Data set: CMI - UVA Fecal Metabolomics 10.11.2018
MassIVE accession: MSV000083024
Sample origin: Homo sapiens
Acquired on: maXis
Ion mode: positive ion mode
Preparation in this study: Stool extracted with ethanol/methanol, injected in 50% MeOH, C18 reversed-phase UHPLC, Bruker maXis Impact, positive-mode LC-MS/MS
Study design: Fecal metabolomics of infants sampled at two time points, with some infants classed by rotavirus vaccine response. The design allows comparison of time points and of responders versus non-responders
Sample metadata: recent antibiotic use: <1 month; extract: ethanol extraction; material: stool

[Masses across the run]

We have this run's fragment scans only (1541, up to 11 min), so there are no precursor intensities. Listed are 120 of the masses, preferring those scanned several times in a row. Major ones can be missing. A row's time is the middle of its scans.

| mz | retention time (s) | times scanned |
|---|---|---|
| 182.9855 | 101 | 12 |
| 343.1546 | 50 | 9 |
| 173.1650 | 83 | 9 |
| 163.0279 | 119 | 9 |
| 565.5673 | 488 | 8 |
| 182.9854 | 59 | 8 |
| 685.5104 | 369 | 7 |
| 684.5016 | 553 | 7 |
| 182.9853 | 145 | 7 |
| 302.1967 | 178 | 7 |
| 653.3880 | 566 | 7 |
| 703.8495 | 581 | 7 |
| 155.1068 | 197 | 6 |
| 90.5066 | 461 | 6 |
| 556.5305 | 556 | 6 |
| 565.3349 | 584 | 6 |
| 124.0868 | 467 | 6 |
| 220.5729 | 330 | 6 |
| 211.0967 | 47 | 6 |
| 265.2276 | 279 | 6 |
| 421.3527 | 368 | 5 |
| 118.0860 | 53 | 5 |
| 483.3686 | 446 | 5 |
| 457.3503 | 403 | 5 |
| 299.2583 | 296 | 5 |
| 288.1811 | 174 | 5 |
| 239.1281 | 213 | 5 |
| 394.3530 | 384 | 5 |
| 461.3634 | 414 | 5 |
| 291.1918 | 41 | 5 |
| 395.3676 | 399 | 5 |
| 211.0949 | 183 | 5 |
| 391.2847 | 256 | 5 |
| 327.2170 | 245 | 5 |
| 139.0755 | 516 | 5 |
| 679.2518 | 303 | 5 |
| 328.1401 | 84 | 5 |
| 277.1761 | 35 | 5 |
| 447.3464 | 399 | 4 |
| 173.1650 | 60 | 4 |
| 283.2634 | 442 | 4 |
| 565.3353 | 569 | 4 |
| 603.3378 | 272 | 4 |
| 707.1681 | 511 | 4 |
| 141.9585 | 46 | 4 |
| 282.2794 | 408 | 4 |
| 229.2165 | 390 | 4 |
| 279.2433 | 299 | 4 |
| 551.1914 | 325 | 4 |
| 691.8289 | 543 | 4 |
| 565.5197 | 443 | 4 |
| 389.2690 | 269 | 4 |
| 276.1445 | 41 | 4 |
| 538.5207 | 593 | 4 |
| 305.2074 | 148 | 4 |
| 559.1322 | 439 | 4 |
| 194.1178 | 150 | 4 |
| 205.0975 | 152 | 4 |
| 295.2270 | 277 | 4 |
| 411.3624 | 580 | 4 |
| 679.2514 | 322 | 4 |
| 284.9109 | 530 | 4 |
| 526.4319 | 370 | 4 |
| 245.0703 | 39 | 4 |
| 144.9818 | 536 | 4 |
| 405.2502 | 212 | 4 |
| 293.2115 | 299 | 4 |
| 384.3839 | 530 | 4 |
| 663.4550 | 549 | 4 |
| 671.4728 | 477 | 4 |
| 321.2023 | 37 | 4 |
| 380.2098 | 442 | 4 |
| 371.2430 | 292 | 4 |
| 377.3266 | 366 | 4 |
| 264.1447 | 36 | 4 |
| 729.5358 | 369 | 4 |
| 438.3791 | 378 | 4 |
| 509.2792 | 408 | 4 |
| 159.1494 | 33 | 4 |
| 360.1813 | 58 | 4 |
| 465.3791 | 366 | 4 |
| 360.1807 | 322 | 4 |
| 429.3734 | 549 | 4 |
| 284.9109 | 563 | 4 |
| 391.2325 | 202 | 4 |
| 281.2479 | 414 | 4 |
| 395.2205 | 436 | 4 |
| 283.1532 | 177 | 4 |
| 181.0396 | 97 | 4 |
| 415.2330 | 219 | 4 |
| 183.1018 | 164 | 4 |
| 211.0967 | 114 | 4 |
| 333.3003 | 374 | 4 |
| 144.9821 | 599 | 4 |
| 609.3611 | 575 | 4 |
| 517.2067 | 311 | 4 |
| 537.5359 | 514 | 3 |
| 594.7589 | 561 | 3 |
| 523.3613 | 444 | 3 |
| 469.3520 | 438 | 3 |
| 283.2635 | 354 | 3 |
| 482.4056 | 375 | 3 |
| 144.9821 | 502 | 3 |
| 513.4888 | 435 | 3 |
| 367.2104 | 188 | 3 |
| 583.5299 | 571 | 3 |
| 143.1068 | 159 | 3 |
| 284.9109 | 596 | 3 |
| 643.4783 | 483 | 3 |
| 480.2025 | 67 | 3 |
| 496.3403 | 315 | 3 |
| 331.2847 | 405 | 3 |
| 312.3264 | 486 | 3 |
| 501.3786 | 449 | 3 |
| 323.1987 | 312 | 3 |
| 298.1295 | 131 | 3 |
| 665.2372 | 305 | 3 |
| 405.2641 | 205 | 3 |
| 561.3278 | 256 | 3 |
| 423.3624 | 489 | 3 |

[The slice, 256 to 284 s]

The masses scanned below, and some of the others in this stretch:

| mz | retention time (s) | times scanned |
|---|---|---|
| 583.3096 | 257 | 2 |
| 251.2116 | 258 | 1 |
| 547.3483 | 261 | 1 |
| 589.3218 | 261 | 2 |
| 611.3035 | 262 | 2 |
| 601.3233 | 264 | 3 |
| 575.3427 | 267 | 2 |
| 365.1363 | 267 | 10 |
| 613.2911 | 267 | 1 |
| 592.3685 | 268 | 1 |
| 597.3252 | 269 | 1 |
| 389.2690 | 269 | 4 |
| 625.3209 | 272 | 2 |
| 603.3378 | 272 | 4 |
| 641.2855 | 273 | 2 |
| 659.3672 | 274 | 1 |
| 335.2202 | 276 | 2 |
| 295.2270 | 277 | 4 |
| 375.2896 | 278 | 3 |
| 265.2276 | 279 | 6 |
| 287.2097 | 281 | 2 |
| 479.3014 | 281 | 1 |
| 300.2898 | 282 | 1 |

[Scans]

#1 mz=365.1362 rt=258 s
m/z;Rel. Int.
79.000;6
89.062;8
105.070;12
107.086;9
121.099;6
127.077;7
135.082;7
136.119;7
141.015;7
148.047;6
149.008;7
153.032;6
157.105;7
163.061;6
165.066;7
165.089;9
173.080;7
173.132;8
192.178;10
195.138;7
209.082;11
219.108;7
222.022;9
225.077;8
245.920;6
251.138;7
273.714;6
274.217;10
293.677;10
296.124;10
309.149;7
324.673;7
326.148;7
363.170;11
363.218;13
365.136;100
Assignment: Tentative composition C20H22NaO5+. A better scan would help confirm this.

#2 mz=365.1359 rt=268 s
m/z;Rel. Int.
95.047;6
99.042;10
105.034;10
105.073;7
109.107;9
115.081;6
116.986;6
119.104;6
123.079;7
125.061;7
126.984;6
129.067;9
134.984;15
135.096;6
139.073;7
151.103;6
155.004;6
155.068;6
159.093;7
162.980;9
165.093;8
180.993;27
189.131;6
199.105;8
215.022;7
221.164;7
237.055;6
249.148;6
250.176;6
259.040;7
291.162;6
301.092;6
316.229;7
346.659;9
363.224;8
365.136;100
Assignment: Tentative composition C20H22NaO5+. A better scan would help confirm this.

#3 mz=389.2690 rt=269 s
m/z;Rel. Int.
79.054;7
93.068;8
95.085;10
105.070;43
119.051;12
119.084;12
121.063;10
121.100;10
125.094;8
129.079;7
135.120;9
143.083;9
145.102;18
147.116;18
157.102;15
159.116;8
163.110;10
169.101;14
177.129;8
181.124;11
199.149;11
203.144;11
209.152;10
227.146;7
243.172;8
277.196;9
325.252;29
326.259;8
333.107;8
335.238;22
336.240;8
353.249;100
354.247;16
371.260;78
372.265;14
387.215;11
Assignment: Ion formula C24H37O4+; adduct and structure open.

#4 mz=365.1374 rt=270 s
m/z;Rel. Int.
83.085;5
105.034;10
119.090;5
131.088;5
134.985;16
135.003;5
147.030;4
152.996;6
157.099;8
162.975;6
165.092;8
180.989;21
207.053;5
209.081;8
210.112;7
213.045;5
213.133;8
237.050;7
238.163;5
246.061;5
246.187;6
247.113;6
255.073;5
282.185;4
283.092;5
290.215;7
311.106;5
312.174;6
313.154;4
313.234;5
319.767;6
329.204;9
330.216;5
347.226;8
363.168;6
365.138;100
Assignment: Low-mass fragments fit 83.085 C6H11+.

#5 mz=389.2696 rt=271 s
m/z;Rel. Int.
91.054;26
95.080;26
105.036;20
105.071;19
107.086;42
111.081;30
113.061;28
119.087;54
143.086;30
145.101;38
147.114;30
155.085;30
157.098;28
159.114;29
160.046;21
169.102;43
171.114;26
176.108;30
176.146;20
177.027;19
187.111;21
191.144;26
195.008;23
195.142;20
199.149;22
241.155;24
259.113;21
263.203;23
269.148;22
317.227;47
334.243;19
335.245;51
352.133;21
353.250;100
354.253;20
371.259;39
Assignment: Tentative composition C24H37O4+.

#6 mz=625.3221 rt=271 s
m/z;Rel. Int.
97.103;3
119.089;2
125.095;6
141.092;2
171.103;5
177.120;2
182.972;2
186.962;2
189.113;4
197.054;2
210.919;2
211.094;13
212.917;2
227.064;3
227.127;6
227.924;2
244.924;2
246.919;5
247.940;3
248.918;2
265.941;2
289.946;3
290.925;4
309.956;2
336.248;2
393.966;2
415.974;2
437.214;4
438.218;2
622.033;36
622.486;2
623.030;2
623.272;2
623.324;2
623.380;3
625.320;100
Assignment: Tentative composition C30H50NaO12+. A better scan would help confirm this.

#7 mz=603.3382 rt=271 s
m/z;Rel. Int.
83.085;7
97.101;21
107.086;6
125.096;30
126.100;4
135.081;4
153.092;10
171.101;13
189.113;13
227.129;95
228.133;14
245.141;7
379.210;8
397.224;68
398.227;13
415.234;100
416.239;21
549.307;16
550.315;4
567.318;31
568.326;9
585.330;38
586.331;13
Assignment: Ion formula C30H51O12+; adduct and structure open.

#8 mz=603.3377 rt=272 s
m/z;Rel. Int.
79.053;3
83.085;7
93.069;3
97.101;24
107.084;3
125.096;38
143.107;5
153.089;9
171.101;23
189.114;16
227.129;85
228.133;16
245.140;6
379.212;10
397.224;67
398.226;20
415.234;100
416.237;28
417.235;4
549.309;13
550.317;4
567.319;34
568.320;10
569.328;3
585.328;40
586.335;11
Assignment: Tentative composition C30H51O12+. A better scan would help confirm this.

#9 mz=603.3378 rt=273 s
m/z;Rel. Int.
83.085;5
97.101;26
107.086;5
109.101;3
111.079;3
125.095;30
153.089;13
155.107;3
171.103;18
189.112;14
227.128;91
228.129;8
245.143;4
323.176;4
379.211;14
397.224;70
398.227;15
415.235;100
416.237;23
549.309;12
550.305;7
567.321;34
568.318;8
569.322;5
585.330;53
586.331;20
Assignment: Tentative composition C30H51O12+. A better scan would help confirm this.

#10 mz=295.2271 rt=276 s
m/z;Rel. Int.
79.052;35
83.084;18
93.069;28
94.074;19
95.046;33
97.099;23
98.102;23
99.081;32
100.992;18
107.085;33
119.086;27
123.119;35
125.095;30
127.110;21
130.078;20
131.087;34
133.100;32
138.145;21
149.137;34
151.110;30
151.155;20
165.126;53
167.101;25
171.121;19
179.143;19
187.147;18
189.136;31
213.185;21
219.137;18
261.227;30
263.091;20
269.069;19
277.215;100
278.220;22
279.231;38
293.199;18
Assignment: Low-mass fragments fit 107.085 C8H11+, 99.081 C6H11O+.

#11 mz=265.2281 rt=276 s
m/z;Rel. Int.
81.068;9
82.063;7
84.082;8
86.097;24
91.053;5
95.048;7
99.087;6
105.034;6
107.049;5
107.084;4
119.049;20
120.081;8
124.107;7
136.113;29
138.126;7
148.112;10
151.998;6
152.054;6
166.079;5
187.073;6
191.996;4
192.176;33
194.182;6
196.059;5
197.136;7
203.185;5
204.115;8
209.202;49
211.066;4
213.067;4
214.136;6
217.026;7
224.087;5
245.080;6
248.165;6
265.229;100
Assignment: Low-mass fragments fit 148.112 C10H14N+, 120.081 C8H10N+, 107.049 C7H7O+.

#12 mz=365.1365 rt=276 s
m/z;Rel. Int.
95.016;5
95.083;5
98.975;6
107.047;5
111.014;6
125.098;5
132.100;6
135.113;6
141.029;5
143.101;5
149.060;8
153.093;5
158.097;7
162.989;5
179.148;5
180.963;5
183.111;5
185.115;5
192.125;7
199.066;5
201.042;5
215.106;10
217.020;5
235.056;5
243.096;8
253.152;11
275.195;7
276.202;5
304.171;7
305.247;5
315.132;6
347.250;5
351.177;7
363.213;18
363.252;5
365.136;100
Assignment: Tentative composition C20H22NaO5+.

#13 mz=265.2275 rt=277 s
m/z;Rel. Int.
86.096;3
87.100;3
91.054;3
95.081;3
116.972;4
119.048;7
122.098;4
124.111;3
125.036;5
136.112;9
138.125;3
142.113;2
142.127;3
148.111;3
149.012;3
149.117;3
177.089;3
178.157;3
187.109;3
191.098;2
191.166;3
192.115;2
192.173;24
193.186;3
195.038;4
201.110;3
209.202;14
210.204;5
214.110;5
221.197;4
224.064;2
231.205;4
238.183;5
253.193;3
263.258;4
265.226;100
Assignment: Low-mass fragments fit 136.112 C9H14N+, 91.054 C7H7+, 86.096 C5H12N+.

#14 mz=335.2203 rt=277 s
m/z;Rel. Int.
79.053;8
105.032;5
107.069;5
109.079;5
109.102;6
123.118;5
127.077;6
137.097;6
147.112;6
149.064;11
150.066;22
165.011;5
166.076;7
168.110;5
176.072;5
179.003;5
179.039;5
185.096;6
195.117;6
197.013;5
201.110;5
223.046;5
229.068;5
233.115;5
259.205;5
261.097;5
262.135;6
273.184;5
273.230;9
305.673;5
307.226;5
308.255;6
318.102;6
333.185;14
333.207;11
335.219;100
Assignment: Tentative composition C18H32NaO4+. A better scan would help confirm this.

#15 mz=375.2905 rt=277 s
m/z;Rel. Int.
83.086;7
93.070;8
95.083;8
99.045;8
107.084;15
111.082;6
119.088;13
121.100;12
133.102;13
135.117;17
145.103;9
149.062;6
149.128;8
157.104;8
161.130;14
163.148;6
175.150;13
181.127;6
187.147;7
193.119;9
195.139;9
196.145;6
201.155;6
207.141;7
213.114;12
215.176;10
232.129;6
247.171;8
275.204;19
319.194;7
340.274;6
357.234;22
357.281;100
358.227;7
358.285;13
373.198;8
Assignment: Tentative composition C24H39O3+.

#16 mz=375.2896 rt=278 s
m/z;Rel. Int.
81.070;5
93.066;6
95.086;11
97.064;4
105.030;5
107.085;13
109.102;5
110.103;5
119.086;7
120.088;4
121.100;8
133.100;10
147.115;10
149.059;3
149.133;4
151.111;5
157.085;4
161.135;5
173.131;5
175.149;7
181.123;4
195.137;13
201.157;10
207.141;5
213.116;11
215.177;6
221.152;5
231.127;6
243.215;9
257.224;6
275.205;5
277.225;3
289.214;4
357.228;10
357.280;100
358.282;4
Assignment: Ion formula C24H39O3+; adduct and structure open.

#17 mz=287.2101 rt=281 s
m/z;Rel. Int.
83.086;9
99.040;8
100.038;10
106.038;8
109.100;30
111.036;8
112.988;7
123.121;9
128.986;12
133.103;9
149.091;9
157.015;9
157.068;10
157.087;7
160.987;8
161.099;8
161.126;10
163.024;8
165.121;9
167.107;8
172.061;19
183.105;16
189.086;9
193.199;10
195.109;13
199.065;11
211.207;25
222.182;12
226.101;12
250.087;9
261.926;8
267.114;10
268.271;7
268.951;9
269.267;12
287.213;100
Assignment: Low-mass fragments fit 83.086 C6H11+.

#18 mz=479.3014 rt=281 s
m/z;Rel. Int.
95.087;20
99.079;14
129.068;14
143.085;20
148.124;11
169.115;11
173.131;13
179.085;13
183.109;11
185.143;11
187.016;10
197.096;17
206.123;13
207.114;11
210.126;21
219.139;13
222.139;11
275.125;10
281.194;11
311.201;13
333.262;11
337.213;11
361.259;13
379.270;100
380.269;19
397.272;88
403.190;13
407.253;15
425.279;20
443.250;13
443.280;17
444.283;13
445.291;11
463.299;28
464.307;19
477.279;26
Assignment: Tentative composition C27H43O7+.

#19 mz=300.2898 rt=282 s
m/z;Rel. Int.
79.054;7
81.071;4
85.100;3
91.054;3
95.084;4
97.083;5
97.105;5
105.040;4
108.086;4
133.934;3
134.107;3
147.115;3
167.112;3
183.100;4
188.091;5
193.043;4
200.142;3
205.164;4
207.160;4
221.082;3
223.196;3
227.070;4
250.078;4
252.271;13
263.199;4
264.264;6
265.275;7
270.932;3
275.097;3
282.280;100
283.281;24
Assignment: Ion C18H38NO2+, likely [M+H]+ of C18H37NO2; structure open.
Peak formulas, by exact mass:
  79.054 C6H7+
  282.280 C18H36NO+

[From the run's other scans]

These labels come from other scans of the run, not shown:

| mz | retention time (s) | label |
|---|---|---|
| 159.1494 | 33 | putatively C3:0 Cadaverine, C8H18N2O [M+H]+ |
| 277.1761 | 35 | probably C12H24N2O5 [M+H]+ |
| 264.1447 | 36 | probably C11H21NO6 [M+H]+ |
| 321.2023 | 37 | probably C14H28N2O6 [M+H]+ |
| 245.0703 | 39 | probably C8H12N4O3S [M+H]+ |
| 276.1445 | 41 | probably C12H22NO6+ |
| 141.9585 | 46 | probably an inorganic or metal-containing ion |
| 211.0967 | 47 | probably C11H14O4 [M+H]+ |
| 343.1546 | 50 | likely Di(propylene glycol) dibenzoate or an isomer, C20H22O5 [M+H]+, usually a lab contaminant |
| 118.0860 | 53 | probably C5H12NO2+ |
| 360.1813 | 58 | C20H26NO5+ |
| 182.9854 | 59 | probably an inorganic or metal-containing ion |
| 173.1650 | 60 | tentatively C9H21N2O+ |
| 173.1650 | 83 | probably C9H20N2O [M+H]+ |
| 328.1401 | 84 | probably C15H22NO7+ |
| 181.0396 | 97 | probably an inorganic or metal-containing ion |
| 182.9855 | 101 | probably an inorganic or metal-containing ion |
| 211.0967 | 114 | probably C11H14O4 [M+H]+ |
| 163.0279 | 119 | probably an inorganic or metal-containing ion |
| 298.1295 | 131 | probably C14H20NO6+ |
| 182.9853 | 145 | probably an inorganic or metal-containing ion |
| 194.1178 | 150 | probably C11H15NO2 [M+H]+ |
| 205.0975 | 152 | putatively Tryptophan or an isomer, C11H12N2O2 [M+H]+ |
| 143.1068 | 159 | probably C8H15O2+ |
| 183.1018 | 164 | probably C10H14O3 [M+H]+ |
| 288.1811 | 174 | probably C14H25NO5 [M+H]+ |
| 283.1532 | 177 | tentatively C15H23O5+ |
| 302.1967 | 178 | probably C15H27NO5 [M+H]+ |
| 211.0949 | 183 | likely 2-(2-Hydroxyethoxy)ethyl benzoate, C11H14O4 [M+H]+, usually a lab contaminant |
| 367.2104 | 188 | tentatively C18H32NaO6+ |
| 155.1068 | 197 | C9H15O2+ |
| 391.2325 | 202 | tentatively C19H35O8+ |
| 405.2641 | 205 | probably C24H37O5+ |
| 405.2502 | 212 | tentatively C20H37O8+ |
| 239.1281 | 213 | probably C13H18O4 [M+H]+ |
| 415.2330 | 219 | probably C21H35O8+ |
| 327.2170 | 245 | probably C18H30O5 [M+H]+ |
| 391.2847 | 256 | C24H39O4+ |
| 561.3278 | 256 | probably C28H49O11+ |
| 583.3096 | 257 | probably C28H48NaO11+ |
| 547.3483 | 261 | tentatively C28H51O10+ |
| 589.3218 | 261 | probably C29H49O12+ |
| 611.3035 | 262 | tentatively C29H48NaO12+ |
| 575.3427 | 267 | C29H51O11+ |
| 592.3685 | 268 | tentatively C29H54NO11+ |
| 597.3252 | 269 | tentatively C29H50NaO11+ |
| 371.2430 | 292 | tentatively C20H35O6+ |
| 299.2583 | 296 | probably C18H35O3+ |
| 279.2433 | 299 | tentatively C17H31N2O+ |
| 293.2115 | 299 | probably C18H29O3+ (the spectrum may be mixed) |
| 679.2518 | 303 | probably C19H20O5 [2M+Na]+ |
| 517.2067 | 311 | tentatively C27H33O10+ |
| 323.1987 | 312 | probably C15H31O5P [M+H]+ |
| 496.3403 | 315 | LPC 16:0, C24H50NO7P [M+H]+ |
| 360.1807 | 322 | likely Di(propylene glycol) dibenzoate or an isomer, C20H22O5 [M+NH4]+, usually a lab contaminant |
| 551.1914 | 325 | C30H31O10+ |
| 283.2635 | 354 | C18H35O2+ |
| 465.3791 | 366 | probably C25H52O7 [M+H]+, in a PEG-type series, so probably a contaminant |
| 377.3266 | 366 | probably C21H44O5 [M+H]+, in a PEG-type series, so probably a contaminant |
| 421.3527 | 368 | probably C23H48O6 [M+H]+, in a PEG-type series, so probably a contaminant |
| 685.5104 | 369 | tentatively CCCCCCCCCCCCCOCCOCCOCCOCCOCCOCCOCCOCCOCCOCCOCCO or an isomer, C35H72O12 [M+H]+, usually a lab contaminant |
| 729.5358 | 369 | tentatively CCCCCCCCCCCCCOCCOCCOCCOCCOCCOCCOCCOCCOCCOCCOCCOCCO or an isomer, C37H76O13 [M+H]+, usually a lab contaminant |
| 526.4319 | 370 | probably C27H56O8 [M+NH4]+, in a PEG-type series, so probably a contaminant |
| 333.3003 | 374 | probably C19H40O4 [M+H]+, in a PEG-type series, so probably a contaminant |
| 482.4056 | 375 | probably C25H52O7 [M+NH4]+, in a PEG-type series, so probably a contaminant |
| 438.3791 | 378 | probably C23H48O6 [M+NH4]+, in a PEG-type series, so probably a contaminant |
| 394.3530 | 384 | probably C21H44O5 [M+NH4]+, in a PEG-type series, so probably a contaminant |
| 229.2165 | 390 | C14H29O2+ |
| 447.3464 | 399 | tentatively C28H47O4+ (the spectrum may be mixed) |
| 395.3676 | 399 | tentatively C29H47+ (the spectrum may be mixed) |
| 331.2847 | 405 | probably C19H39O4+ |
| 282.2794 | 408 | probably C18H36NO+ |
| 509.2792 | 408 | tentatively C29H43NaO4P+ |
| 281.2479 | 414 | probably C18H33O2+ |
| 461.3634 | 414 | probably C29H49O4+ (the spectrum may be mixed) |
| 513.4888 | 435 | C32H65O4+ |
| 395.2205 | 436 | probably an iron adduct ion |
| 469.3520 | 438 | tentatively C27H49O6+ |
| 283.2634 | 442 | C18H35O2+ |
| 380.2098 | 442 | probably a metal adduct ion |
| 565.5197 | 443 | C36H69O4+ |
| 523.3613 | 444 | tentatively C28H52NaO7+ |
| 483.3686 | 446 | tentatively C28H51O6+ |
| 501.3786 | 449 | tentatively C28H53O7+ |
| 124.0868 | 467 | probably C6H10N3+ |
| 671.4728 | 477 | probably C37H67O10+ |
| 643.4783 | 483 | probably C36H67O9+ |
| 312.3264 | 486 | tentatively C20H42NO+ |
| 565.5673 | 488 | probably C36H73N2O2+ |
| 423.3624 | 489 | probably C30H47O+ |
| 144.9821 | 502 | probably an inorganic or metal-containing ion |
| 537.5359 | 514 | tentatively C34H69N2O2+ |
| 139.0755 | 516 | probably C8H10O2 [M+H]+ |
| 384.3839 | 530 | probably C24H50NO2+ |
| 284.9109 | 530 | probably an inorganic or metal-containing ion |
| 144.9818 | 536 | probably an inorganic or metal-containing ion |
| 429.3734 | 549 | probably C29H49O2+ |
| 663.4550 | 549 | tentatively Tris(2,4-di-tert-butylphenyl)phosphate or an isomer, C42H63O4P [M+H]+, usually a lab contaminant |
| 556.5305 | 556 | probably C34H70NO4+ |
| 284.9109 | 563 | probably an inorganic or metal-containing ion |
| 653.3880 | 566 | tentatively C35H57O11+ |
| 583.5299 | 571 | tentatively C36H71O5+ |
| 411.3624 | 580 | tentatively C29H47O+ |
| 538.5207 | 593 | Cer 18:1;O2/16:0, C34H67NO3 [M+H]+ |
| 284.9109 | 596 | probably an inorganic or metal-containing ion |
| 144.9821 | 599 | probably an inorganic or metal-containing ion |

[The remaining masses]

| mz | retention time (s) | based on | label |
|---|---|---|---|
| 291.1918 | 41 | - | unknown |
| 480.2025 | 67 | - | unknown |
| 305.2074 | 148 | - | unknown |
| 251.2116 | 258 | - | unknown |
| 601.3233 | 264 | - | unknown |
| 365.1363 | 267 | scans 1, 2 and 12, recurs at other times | tentatively C20H22NaO5+ (perhaps background, or a peak's tail) |
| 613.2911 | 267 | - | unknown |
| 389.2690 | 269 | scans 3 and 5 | probably C24H37O4+ |
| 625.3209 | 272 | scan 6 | tentatively C30H50NaO12+ |
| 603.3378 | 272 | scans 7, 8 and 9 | probably C30H51O12+ |
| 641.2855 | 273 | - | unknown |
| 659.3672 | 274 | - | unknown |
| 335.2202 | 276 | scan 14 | tentatively C18H32NaO4+ |
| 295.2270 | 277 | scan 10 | unknown |
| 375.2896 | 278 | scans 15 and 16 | tentatively C24H39O3+ |
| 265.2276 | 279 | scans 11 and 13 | unknown |
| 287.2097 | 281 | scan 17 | unknown |
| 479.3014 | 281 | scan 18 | tentatively C27H43O7+ |
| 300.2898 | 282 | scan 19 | probably C18H37NO2 [M+H]+ |
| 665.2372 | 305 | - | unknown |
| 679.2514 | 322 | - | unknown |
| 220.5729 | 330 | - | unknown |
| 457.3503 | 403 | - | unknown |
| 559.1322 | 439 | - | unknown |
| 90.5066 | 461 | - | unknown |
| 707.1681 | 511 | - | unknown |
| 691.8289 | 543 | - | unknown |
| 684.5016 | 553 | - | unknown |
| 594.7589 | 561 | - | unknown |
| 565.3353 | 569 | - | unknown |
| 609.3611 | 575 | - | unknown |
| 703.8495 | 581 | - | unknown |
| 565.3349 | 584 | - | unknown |